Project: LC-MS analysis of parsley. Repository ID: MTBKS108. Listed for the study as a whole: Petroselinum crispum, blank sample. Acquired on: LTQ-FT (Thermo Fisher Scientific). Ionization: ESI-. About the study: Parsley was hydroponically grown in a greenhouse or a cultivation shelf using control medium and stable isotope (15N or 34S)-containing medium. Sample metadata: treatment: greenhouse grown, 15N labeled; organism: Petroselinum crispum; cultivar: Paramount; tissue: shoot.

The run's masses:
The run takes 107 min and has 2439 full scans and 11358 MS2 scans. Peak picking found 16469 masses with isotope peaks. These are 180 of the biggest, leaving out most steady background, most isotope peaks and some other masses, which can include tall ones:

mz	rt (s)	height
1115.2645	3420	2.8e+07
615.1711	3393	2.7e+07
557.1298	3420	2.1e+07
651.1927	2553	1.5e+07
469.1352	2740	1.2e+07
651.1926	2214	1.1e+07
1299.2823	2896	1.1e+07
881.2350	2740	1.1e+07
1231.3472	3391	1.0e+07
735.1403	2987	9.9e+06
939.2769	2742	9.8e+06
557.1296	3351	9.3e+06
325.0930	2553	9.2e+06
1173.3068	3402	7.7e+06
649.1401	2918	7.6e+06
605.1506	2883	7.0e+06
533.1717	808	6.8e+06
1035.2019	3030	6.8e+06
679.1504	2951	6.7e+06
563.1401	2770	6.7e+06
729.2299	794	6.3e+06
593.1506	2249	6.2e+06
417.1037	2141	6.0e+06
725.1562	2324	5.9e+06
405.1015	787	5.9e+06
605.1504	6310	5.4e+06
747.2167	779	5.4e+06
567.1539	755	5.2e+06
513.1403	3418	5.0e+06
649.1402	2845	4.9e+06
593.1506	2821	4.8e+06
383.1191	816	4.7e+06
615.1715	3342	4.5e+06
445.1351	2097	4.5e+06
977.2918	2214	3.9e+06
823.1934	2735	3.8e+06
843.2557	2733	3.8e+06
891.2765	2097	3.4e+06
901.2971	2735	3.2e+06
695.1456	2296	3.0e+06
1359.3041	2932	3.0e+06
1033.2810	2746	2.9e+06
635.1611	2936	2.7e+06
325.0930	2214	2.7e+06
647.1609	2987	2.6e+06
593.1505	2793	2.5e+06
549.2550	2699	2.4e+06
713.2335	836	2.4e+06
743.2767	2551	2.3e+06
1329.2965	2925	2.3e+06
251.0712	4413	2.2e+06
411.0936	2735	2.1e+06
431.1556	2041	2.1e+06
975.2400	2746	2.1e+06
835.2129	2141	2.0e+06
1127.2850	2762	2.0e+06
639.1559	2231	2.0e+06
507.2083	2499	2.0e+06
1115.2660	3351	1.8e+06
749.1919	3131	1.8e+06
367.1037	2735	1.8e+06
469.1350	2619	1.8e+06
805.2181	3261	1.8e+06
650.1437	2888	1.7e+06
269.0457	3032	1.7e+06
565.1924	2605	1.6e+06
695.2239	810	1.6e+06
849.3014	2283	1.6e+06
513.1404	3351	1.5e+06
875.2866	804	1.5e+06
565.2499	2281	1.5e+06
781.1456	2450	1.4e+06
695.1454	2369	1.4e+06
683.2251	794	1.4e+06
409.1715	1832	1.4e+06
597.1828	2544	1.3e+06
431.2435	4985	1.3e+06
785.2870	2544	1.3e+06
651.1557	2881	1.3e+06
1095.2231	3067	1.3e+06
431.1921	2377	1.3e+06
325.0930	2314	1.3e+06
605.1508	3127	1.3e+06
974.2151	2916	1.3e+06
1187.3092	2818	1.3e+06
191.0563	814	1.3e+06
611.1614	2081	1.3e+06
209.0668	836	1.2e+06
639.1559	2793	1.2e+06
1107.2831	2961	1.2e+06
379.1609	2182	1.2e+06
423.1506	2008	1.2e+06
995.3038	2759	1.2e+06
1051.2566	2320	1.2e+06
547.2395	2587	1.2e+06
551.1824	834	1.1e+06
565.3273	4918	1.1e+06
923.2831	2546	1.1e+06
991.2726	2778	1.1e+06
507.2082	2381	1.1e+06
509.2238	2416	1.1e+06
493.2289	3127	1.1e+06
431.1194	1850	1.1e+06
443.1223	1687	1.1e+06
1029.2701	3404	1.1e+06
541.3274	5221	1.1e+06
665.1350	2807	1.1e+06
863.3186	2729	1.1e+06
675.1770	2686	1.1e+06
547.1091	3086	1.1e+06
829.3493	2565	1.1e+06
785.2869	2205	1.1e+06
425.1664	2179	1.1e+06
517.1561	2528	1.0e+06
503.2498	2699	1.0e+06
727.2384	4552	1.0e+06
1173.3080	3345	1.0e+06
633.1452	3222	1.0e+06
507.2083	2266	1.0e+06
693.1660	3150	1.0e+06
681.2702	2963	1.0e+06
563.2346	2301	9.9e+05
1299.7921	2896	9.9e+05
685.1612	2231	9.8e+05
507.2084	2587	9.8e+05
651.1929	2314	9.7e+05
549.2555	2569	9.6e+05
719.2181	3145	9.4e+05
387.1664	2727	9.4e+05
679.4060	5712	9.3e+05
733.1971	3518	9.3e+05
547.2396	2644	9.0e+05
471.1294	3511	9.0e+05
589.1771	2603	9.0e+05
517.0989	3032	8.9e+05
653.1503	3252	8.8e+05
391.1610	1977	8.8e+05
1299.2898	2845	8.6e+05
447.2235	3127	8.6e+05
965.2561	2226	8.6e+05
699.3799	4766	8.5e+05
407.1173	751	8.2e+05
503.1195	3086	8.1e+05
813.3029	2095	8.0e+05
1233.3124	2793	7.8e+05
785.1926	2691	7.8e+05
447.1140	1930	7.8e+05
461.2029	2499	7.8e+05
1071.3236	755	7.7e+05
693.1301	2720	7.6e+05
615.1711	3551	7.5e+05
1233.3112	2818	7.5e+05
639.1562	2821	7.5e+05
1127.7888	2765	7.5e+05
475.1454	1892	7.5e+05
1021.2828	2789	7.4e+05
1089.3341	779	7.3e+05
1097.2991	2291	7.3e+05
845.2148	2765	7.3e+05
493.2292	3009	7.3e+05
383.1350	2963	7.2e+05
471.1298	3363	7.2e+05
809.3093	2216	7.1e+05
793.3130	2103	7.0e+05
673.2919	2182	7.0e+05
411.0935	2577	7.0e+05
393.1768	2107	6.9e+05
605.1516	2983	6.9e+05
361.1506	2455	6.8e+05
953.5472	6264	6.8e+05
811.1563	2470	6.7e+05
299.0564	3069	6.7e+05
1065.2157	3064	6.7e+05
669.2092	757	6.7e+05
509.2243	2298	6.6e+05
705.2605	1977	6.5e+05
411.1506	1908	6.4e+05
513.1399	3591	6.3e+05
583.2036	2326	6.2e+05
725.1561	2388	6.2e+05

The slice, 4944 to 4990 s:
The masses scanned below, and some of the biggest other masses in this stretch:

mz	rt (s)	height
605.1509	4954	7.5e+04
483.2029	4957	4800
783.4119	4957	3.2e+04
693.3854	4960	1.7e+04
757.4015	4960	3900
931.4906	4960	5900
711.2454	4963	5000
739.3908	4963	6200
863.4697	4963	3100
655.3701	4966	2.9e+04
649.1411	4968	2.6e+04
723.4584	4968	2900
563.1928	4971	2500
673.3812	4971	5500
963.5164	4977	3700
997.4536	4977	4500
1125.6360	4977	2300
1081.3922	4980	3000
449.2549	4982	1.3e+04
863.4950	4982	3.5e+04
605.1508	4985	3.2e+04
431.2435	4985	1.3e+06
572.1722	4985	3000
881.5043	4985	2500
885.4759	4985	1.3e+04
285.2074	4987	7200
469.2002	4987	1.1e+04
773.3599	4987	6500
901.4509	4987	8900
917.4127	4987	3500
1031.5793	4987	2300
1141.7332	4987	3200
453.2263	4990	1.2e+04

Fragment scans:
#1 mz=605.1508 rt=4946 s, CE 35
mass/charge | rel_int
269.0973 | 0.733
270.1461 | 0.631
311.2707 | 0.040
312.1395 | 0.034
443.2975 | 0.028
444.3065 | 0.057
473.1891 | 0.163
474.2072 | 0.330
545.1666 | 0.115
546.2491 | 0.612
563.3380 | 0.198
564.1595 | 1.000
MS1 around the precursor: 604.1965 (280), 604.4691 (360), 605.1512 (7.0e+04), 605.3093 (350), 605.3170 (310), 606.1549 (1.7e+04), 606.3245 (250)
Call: Tentative composition C28H29O15-. Some main peaks are unassigned, so the spectrum may be mixed.

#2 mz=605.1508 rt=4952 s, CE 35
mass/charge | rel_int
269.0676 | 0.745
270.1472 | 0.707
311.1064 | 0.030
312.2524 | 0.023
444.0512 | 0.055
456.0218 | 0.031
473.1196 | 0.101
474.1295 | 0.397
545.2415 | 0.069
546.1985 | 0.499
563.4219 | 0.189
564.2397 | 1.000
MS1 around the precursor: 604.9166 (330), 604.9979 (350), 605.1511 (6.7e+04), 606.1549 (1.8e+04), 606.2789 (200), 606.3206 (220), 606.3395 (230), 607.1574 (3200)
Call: Tentative composition C28H29O15-. A better scan would help confirm this.

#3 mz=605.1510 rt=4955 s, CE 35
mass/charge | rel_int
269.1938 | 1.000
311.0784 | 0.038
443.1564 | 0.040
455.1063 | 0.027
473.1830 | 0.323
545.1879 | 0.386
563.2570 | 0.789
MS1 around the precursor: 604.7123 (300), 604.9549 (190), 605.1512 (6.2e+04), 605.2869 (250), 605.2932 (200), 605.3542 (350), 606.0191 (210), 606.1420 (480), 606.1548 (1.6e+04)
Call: Tentative composition C28H29O15-. A better scan would help confirm this. Some main peaks are unassigned, so the spectrum may be mixed.

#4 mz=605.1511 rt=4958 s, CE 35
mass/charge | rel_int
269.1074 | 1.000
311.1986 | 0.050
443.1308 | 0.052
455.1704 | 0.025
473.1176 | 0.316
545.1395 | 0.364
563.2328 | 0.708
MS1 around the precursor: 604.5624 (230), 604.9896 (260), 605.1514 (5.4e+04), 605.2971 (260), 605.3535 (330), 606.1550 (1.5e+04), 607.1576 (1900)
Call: Tentative composition C28H29O15-. A better scan would help confirm this. Some main peaks are unassigned, so the spectrum may be mixed.

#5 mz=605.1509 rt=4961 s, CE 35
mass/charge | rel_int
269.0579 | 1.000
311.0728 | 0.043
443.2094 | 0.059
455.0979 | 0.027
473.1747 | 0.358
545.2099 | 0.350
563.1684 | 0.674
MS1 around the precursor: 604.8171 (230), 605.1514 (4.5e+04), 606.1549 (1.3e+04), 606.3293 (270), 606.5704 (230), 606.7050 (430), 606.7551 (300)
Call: Tentative composition C28H29O15-. A better scan would help confirm this. Some main peaks are unassigned, so the spectrum may be mixed.

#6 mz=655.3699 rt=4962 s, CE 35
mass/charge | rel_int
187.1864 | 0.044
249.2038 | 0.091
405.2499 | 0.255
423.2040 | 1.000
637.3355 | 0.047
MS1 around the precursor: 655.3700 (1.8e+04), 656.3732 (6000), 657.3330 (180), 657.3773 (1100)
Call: Peaks explained: 423.2040 C22H31O8-, 405.2499 C20H37O8-. Tentative composition C34H55O12-.

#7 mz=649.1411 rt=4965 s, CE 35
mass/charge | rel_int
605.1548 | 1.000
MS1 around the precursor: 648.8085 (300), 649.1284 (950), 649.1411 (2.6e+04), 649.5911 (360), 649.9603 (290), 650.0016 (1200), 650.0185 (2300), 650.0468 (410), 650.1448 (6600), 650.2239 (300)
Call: Ranked ion formulas (unconfirmed): C40H26O7P-, score 0.32.

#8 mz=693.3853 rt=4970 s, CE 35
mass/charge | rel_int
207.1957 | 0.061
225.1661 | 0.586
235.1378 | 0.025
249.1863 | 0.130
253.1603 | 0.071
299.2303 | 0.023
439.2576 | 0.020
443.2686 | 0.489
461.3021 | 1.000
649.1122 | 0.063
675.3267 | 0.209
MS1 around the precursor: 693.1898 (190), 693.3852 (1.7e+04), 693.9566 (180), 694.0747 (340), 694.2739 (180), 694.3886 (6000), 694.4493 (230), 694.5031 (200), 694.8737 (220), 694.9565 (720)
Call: Tentative composition C37H57O12-. A better scan would help confirm this. Some main peaks are unassigned, so the spectrum may be mixed.

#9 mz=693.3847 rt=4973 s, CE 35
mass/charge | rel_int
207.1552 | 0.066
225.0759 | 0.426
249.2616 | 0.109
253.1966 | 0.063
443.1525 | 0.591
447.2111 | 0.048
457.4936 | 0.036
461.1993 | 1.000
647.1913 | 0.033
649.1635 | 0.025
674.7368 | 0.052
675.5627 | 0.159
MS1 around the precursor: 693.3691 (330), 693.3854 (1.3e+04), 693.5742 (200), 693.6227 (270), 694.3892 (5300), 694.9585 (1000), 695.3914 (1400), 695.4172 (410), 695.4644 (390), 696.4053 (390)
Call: Tentative composition C37H57O12-. A better scan would help confirm this.

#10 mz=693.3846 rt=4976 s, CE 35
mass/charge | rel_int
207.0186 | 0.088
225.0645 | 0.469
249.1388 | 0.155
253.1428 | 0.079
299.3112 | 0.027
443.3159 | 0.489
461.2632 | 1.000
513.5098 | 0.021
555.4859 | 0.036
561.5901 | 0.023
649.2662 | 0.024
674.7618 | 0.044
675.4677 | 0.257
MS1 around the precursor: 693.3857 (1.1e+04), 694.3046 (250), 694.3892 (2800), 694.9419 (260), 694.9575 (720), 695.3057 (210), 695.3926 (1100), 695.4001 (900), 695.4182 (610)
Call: Ranked ion formulas (unconfirmed): C31H58N4O11P-, score 0.32.

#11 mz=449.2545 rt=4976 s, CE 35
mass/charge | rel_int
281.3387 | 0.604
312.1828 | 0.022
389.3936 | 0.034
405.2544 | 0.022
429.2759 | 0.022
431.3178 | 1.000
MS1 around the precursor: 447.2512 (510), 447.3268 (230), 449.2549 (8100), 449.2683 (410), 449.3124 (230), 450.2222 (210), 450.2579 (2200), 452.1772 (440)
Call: Tentative composition C25H37O7-. Some main peaks are unassigned, so the spectrum may be mixed.

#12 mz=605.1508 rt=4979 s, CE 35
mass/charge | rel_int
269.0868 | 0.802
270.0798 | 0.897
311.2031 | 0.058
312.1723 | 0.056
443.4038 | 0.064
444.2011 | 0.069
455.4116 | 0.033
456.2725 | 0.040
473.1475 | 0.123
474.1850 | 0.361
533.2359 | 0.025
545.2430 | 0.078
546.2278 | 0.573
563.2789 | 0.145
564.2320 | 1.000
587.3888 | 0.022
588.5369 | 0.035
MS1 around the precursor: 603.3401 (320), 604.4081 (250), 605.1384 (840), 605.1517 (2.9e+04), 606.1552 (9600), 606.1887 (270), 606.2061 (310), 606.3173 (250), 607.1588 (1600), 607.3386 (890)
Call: Peaks explained: 473.1475 C24H25O10-, 269.0868 C9H17O9-. Tentative composition C28H29O15-. Some main peaks are unassigned, so the spectrum may be mixed.

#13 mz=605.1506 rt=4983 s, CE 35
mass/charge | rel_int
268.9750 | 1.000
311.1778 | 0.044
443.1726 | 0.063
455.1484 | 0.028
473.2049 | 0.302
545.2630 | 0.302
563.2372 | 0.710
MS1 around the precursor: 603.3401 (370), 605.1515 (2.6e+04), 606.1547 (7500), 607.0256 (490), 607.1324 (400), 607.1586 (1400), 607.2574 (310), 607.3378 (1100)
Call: Tentative composition C28H29O15-. A better scan would help confirm this. Some main peaks are unassigned, so the spectrum may be mixed.

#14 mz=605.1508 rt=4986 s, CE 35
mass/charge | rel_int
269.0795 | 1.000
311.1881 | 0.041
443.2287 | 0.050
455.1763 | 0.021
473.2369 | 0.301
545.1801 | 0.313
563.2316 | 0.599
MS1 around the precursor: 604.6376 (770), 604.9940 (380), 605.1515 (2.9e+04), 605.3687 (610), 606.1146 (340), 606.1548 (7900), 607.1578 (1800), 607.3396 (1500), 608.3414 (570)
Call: Tentative composition C28H29O15-. Some main peaks are unassigned, so the spectrum may be mixed.

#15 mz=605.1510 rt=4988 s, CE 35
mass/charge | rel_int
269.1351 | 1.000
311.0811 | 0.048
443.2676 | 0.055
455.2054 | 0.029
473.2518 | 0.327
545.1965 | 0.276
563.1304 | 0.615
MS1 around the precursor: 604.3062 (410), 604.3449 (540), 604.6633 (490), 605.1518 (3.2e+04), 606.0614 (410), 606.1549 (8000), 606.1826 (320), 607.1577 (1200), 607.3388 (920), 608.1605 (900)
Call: Tentative composition C28H29O15-. A better scan would help confirm this. Some main peaks are unassigned, so the spectrum may be mixed.

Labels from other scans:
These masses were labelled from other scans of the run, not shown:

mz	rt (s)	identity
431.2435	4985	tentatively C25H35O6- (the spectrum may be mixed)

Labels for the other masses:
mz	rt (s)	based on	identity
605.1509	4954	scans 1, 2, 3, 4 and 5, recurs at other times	tentatively C28H29O15- (the spectrum may be mixed) (perhaps background, or a peak's tail)
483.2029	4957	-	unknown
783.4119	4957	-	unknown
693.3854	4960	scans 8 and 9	tentatively C37H57O12- (the spectrum may be mixed)
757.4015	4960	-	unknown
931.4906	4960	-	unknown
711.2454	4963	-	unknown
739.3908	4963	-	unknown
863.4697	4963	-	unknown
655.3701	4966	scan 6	tentatively C34H55O12-
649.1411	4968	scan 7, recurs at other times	unknown (perhaps background, or a peak's tail)
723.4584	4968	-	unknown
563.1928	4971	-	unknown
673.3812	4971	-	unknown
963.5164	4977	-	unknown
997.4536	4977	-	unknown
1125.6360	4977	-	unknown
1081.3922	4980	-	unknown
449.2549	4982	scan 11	tentatively C25H37O7- (the spectrum may be mixed)
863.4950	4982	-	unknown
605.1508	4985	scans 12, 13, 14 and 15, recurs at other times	tentatively C28H29O15- (the spectrum may be mixed) (perhaps background, or a peak's tail)
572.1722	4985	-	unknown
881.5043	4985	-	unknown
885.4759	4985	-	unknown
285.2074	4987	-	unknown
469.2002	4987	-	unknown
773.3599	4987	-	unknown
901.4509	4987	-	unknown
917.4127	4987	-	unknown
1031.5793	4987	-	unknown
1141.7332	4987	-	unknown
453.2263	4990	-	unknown